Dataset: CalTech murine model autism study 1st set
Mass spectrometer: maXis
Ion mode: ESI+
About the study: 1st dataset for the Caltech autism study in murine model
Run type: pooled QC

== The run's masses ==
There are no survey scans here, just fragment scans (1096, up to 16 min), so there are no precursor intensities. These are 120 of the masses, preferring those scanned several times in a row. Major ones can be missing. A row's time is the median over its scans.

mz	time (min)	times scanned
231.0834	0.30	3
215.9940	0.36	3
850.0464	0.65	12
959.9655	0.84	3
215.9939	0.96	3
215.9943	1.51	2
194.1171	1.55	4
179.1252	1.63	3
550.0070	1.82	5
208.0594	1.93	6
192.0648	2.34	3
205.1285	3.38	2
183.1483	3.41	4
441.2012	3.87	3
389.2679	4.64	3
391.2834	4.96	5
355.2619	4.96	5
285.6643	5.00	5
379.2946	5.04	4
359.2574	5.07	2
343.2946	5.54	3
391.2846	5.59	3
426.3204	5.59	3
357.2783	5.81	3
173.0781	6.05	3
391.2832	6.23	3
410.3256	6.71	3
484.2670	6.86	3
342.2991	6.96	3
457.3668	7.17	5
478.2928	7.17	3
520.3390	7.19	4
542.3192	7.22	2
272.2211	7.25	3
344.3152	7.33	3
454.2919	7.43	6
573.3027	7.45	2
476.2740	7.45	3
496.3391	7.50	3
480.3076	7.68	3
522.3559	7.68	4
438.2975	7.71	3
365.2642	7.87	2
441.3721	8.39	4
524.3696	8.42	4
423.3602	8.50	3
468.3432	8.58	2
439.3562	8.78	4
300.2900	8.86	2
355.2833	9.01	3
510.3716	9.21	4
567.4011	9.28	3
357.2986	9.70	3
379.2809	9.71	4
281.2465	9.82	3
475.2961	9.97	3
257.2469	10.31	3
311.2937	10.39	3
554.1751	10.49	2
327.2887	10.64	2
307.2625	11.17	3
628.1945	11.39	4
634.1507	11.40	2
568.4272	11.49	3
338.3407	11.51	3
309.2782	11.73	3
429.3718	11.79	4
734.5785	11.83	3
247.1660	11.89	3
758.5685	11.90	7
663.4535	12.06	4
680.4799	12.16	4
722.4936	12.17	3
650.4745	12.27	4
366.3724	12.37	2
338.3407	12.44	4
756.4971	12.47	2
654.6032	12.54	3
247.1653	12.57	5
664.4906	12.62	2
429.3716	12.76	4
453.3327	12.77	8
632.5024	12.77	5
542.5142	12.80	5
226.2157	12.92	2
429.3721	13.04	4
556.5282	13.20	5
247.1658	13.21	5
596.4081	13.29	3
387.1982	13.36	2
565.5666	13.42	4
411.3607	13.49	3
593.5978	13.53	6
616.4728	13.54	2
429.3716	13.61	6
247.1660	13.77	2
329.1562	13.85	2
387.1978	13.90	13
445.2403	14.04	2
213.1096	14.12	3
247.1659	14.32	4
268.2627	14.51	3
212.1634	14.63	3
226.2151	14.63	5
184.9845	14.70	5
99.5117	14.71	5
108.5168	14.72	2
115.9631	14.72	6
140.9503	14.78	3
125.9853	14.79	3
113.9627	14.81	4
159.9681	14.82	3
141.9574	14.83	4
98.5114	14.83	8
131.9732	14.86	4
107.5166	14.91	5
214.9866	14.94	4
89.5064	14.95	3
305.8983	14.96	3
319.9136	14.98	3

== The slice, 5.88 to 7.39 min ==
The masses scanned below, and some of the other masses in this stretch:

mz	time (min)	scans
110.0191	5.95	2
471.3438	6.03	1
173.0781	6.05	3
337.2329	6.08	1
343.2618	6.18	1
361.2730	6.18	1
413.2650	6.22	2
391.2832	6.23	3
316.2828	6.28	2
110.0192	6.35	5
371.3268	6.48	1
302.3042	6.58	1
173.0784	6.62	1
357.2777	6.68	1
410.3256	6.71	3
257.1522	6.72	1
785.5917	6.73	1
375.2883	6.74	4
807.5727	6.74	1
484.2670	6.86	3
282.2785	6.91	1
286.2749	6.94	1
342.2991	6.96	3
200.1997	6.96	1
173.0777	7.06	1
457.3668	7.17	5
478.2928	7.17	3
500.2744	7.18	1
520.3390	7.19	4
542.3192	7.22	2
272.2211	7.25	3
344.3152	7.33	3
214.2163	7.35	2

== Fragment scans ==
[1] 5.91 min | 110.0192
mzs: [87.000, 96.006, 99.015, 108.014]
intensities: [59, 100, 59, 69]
Reads as inorganic or metal-containing ion. A better scan would help confirm this. (p = 0.78)

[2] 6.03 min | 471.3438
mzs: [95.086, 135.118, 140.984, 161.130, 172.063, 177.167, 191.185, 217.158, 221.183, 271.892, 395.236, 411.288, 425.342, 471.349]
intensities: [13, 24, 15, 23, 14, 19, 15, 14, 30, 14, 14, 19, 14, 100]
Best ion formula, uncertain: C30H47O4+. Some main peaks are unassigned, so the spectrum may be mixed.

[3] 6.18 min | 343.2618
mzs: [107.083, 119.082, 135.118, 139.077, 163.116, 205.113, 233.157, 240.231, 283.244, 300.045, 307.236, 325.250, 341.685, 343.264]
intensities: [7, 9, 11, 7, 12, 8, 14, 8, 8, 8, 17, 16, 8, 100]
Best ion formula, uncertain: C23H35O2+.

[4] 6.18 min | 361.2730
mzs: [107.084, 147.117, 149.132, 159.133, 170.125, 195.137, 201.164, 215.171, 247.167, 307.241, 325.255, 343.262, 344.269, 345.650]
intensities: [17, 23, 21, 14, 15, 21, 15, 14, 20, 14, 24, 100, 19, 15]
The ion is C23H37O3+. (p = 1.00).
Peak formulas, by exact mass: 344.269 = C23H36O2+•; 343.262 = C23H35O2+ (H2O lost); 307.241 = C23H31+ (3 H2O lost); 247.167 = C16H23O2+; 201.164 = C15H21+; 195.137 = C12H19O2+; 149.132 = C11H17+; 147.117 = C11H15+; 107.084 = C8H11+

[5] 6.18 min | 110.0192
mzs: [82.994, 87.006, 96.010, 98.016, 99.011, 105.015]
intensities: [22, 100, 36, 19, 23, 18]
Reads as inorganic or metal-containing ion. (p = 0.81)

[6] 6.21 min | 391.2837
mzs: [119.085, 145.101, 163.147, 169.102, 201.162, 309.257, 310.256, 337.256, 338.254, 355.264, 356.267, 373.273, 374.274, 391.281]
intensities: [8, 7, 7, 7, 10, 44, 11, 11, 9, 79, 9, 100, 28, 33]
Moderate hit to 12-Ketolithocholic acid, CC(CCC(=O)O)C1CCC2C3CCC4CC(O)CCC4(C)C3CC(=O)C12C; C24H38O4 as [M+H]+. The formula is firmer than the structure.
Peak formulas, by exact mass: 391.281 = C24H39O4+ (precursor); 373.273 = C24H37O3+ (H2O lost); 355.264 = C24H35O2+ (2 H2O lost); 309.257 = C23H33+; 201.162 = C15H21+; 163.147 = C12H19+; 145.101 = C11H13+

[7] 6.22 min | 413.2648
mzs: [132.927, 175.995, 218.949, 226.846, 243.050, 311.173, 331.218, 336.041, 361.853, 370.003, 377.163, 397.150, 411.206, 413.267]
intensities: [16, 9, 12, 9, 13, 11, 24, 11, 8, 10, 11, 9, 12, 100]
Comes out with scan 6, and the two masses fit one molecule, C24H38O4, as [M+H]+ there and [M+Na]+ here. The ion is then C24H38NaO4+.

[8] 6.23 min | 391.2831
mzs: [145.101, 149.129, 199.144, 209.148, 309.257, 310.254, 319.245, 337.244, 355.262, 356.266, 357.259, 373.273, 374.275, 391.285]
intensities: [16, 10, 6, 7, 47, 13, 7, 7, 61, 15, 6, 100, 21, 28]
The ion is C24H39O4+. (p = 0.97). Likely class: Steroids and steroid derivatives. A better scan would help confirm this.
Peak formulas, by exact mass: 391.285 = C24H39O4+ (precursor); 373.273 = C24H37O3+ (H2O lost); 355.262 = C24H35O2+ (2 H2O lost); 309.257 = C23H33+; 145.101 = C11H13+

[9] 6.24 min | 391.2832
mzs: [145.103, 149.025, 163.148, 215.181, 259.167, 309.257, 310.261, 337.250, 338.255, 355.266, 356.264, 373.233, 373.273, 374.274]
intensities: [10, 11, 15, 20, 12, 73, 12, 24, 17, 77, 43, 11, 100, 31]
The ion is C24H39O4+. A better scan would help confirm this.

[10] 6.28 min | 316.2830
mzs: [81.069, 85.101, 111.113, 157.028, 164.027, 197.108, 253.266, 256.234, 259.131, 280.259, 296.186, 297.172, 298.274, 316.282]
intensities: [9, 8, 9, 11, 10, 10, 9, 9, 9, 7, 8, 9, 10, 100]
Best ion formula, uncertain: C18H38NO3+.

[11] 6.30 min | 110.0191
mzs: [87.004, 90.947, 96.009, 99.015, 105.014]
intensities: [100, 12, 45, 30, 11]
Reads as inorganic or metal-containing ion. A better scan would help confirm this. (p = 0.80)

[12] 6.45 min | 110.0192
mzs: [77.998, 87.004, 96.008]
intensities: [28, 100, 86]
Reads as inorganic or metal-containing ion. A better scan would help confirm this. (p = 0.70)

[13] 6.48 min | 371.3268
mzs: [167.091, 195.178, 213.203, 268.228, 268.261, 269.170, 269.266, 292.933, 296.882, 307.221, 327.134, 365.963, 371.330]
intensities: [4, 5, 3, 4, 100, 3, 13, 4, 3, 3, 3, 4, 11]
The ion is C21H43N2O3+. A better scan would help confirm this. (p = 0.97).
Peak formulas, by exact mass: 371.330 = C21H43N2O3+ (precursor); 268.261 = C17H34NO+

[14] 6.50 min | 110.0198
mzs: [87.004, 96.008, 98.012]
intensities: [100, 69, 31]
Reads as inorganic or metal-containing ion. A better scan would help confirm this. (p = 0.74)

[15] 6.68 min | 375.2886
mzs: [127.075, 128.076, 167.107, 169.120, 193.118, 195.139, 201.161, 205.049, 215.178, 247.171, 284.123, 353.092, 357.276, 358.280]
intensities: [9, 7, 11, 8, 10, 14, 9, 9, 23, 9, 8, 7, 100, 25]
The ion is C24H39O3+. (p = 1.00).
Peak formulas, by exact mass: 357.276 = C24H37O2+ (H2O lost); 215.178 = C16H23+; 195.139 = C12H19O2+; 167.107 = C10H15O2+; 127.075 = C7H11O2+

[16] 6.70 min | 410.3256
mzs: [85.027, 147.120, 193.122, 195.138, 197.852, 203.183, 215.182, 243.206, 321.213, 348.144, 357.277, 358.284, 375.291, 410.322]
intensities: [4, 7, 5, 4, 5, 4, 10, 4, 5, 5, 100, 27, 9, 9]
[M+NH4]+ of C24H40O4; a weak lead is ChenoDeoxyCholic acid, CC(CCC(=O)O)C1CCC2C3C(O)CC4CC(O)CCC4(C)C3CCC12C or something close to it. (p = 0.56).
Chance of each structure for C24H40O4 [M+NH4]+: ChenoDeoxyCholic acid, CC(CCC(=O)O)C1CCC2C3C(O)CC4CC(O)CCC4(C)C3CCC12C (0.10); Hyodeoxycholic acid, CC(CCC(=O)O)C1CCC2C3CC(O)C4CC(O)CCC4(C)C3CCC12C (0.07); Deoxycholic acid, CC(CCC(=O)O)C1CCC2C3CCC4CC(O)CCC4(C)C3CC(O)C12C (0.04); other (0.79)
Peak formulas, by exact mass: 410.322 = C24H44NO4+ (precursor); 358.284 = C24H38O2+•; 357.277 = C24H37O2+ (2 H2O + NH3 lost); 195.138 = C12H19O2+; 193.122 = C12H17O2+

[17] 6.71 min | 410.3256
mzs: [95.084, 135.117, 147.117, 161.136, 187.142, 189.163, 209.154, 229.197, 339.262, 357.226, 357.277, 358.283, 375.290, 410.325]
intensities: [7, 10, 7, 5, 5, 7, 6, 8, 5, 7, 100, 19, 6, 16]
The ion is C24H44NO4+. (p = 1.00). Likely class: Steroids and steroid derivatives.
Chance of each structure for C24H40O4 [M+NH4]+: Hyodeoxycholic acid, CC(CCC(=O)O)C1CCC2C3CC(O)C4CC(O)CCC4(C)C3CCC12C (0.07); CC(CC(=O)O)C1CCC2C3CC(O)CC4CC(O)CCC4(C)C3CCC12C (0.06); COC(=O)CC(C)C1CCC2C3C(O)CC4CC(O)CCC4(C)C3CCC12C (0.06); Deoxycholic acid, CC(CCC(=O)O)C1CCC2C3CCC4CC(O)CCC4(C)C3CC(O)C12C (0.05); other (0.76)
Peak formulas, by exact mass: 410.325 = C24H44NO4+ (precursor); 375.290 = C24H39O3+ (H2O + NH3 lost); 357.277 = C24H37O2+ (2 H2O + NH3 lost); 209.154 = C13H21O2+; 189.163 = C14H21+; 147.117 = C11H15+; 135.117 = C10H15+; 95.084 = C7H11+

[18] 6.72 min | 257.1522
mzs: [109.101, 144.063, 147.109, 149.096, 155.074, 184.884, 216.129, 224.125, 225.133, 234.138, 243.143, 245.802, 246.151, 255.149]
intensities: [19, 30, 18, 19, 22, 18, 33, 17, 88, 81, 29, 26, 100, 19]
Not annotated.

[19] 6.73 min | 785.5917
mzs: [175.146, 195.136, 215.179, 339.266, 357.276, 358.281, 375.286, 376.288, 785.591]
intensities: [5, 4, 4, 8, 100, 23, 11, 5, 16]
Elutes with scan 16, and together they fit one molecule, C24H40O4, as [M+NH4]+ there and [2M+H]+ here. That would make the ion C48H81O8+.
Peak formulas, by exact mass: 785.591 = C48H81O8+ (precursor); 375.286 = C24H39O3+; 357.276 = C24H37O2+; 339.266 = C24H35O+; 195.136 = C12H19O2+

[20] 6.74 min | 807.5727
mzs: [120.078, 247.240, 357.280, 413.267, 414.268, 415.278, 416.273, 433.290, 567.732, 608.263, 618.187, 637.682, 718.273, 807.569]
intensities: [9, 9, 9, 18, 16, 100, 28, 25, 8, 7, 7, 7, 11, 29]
Appears at about the same time as scan 16, and together they fit one molecule, C24H40O4, as [M+NH4]+ there and [2M+Na]+ here. The ion is then C48H80NaO8+.
Peak formulas, by exact mass: 807.569 = C48H80NaO8+ (precursor); 415.278 = C24H40NaO4+; 357.280 = C24H37O2+

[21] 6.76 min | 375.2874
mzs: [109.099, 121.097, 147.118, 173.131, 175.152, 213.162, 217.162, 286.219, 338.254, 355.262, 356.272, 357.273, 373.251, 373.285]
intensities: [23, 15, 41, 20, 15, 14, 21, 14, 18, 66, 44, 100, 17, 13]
Appears at about the same time as scan 16, and together they fit one molecule, C24H40O4, as [M+NH4]+ there and [M+H-H2O]+ here. So this ion is probably C24H39O3+.

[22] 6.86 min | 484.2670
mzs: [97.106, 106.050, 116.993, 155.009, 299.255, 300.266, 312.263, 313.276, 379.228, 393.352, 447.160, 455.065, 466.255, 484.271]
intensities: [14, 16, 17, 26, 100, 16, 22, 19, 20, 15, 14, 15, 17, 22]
Likely the lipid LPS 15:0 (C21H42NO9P, [M+H]+). (p = 0.75).
Peak formulas, by exact mass: 484.271 = C21H43NO9P+ (precursor); 466.255 = C21H41NO8P+ (H2O lost); 299.255 = C18H35O3+; 155.009 = C3H8O5P+; 106.050 = C3H8NO3+

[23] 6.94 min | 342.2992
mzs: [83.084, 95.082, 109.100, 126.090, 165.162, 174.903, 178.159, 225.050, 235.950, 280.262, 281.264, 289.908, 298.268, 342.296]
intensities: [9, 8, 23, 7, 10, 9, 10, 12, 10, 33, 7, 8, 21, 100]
The ion is C20H40NO3+.

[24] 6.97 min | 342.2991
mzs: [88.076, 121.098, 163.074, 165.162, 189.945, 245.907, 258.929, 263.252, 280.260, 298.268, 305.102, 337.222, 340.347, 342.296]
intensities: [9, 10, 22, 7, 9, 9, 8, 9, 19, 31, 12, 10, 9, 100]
Best ion formula, uncertain: C20H40NO3+.

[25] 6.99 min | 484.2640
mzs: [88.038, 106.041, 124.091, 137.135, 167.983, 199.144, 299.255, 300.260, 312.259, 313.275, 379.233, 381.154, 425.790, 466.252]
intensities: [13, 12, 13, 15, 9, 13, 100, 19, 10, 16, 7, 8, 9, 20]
Likely the lipid LPS 15:0 (C21H42NO9P, [M+H]+). (p = 0.75).
Peak formulas, by exact mass: 466.252 = C21H41NO8P+ (H2O lost); 313.275 = C19H37O3+; 299.255 = C18H35O3+

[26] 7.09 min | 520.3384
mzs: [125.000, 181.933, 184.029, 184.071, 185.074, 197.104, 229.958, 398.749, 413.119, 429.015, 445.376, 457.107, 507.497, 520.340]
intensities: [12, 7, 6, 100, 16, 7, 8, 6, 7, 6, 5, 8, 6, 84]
The ion is C26H51NO7P+. A better scan would help confirm this.

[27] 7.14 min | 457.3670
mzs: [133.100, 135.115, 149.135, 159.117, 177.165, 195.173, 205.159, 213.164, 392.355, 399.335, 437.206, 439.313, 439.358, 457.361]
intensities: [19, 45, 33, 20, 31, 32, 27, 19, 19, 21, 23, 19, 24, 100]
Neutral losses: H2O to 439.358.

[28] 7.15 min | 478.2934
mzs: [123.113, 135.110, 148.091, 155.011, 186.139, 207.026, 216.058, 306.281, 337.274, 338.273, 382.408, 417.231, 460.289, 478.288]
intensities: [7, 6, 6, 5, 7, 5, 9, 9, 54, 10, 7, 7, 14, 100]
Lipid: LPE 18:2 (C23H44NO7P, [M+H]+).
Peak formulas, by exact mass: 478.288 = C23H45NO7P+ (precursor); 337.274 = C21H37O3+

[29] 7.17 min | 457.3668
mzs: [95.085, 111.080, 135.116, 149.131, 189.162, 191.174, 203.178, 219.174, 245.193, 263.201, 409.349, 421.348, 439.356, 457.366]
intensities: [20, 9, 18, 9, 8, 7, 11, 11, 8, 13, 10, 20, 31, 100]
The ion is C30H49O3+. (p = 1.00).
Peak formulas, by exact mass: 457.366 = C30H49O3+ (precursor); 439.356 = C30H47O2+ (H2O lost); 421.348 = C30H45O+ (2 H2O lost); 263.201 = C17H27O2+; 219.174 = C15H23O+; 203.178 = C15H23+; 189.162 = C14H21+; 149.131 = C11H17+; 135.116 = C10H15+; 111.080 = C7H11O+; 95.085 = C7H11+

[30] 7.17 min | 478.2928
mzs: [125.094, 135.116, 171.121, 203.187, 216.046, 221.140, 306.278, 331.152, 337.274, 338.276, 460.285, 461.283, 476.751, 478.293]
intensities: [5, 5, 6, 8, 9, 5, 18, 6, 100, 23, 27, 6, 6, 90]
Lipid: LPE 18:2 (C23H44NO7P, [M+H]+). Double-bond position and branching are not determined.
Peak formulas, by exact mass: 478.293 = C23H45NO7P+ (precursor); 337.274 = C21H37O3+; 306.278 = C20H36NO+; 135.116 = C10H15+

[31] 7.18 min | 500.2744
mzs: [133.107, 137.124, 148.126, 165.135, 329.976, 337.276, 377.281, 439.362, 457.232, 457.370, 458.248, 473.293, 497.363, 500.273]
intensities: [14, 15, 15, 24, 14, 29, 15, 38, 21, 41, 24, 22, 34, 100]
Comes out with scan 28, and the two masses fit one molecule, C23H44NO7P, as [M+H]+ there and [M+Na]+ here. So this ion is probably C23H44NNaO7P+.

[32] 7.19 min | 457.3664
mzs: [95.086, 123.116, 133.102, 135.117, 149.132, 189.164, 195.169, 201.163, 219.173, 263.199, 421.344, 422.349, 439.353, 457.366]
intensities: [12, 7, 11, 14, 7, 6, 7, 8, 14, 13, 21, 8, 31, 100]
The ion is C30H49O3+. (p = 1.00).
Peak formulas, by exact mass: 457.366 = C30H49O3+ (precursor); 439.353 = C30H47O2+ (H2O lost); 421.344 = C30H45O+ (2 H2O lost); 263.199 = C17H27O2+; 219.173 = C15H23O+; 201.163 = C15H21+; 189.164 = C14H21+; 149.132 = C11H17+; 135.117 = C10H15+; 123.116 = C9H15+; 95.086 = C7H11+

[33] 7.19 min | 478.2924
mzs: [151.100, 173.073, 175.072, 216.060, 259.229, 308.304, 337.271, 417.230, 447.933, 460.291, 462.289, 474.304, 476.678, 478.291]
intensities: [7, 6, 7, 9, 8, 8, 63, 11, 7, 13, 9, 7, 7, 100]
Lipid: LPE 18:2 (C23H44NO7P, [M+H]+).
Peak formulas, by exact mass: 478.291 = C23H45NO7P+ (precursor); 337.271 = C21H37O3+; 259.229 = C18H29N+•; 151.100 = C9H13NO+•

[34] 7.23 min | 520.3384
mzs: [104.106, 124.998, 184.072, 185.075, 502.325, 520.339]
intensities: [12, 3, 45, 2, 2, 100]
Fragments are those of a lysophosphatidylcholine. Mass fits LPC 18:2, C26H50NO7P, as [M+H]+.
Peak formulas, by exact mass: 520.339 = C26H51NO7P+ (precursor); 502.325 = C26H49NO6P+ (H2O lost); 184.072 = C5H15NO4P+; 104.106 = C5H14NO+

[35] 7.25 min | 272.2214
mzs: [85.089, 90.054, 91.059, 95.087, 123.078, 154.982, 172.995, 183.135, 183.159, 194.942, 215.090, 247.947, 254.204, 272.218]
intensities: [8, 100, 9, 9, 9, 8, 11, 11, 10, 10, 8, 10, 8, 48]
C15H30NO3+; most likely C15H29NO3 as [M+H]+. No structure assigned. (p = 0.94). Likely class: Carboxylic acids and derivatives.
Peak formulas, by exact mass: 272.218 = C15H30NO3+ (precursor); 90.054 = C3H8NO2+

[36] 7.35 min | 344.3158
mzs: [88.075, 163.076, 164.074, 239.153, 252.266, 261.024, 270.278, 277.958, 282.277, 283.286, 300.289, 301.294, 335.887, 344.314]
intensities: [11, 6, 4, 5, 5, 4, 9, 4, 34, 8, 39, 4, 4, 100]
The ion is C20H42NO3+. (p = 0.93).
Chance of each structure for C20H41NO3 [M+H]+: N-[2-(2-hydroxyethoxy)ethyl]hexadecanamide, CCCCCCCCCCCCCCCC(=O)NCCOCCO (0.19); other (0.81)
Peak formulas, by exact mass: 344.314 = C20H42NO3+ (precursor); 300.289 = C18H38NO2+ (C2H4O lost); 282.277 = C18H36NO+ (C2H6O2 lost); 270.278 = C17H36NO+ (C3H6O2 lost); 252.266 = C17H34N+ (C3H8O3 lost); 88.075 = C4H10NO+

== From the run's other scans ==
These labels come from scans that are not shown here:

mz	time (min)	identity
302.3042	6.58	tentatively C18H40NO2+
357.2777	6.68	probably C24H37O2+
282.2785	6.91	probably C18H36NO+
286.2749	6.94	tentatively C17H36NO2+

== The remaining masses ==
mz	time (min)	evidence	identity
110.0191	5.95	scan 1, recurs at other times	probably an inorganic or metal-containing ion (perhaps background, or a peak's tail)
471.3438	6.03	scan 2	tentatively C30H47O4+ (the spectrum may be mixed)
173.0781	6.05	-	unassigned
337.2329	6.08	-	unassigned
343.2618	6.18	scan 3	tentatively C23H35O2+
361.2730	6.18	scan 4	C23H37O3+
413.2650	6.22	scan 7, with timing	probably [M+Na]+ of the molecule that gives 391.2832 (tentatively 12-Ketolithocholic acid or an isomer)
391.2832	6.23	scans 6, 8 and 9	tentatively 12-Ketolithocholic acid or an isomer, C24H38O4 [M+H]+
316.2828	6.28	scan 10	tentatively C18H38NO3+
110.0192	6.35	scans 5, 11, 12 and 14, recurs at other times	probably an inorganic or metal-containing ion (perhaps background, or a peak's tail)
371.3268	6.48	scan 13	probably C21H43N2O3+
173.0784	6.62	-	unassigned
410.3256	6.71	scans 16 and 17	tentatively ChenoDeoxyCholic acid or an isomer, C24H40O4 [M+NH4]+
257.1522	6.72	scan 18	unassigned
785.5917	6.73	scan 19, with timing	probably [2M+H]+ of the molecule that gives 410.3256 (tentatively ChenoDeoxyCholic acid or an isomer)
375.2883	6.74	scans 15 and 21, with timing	probably [M+H-H2O]+ of the molecule that gives 410.3256 (tentatively ChenoDeoxyCholic acid or an isomer)
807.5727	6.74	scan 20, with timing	probably [2M+Na]+ of the molecule that gives 410.3256 (tentatively ChenoDeoxyCholic acid or an isomer)
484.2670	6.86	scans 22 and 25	likely LPS 15:0, C21H42NO9P [M+H]+
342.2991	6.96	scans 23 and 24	probably C20H40NO3+
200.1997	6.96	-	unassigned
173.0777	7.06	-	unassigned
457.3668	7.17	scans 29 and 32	C30H49O3+
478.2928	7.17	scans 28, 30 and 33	LPE 18:2, C23H44NO7P [M+H]+
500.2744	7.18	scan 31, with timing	probably [M+Na]+ of the molecule that gives 478.2928 (LPE 18:2)
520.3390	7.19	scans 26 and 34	LPC 18:2, C26H50NO7P [M+H]+
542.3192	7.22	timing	probably [M+Na]+ of the molecule that gives 520.3390 (LPC 18:2)
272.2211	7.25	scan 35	probably C15H29NO3 [M+H]+
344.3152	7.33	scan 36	C20H42NO3+
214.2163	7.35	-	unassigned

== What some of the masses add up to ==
- At 6.23 min, 2 masses probably come from one molecule, tentatively 12-Ketolithocholic acid or an isomer (C24H38O4): 391.2832 [M+H]+ and 413.2650 [M+Na]+.
- At 6.71 min, 4 masses probably come from one molecule, tentatively ChenoDeoxyCholic acid or an isomer (C24H40O4): 410.3256 [M+NH4]+, 375.2883 [M+H-H2O]+, 785.5917 [2M+H]+ and 807.5727 [2M+Na]+.
- At 7.17 min, 2 masses probably come from one molecule, LPE 18:2 (C23H44NO7P): 478.2928 [M+H]+ and 500.2744 [M+Na]+.
- At 7.19 min, 2 masses probably come from one molecule, LPC 18:2 (C26H50NO7P): 520.3390 [M+H]+ and 542.3192 [M+Na]+.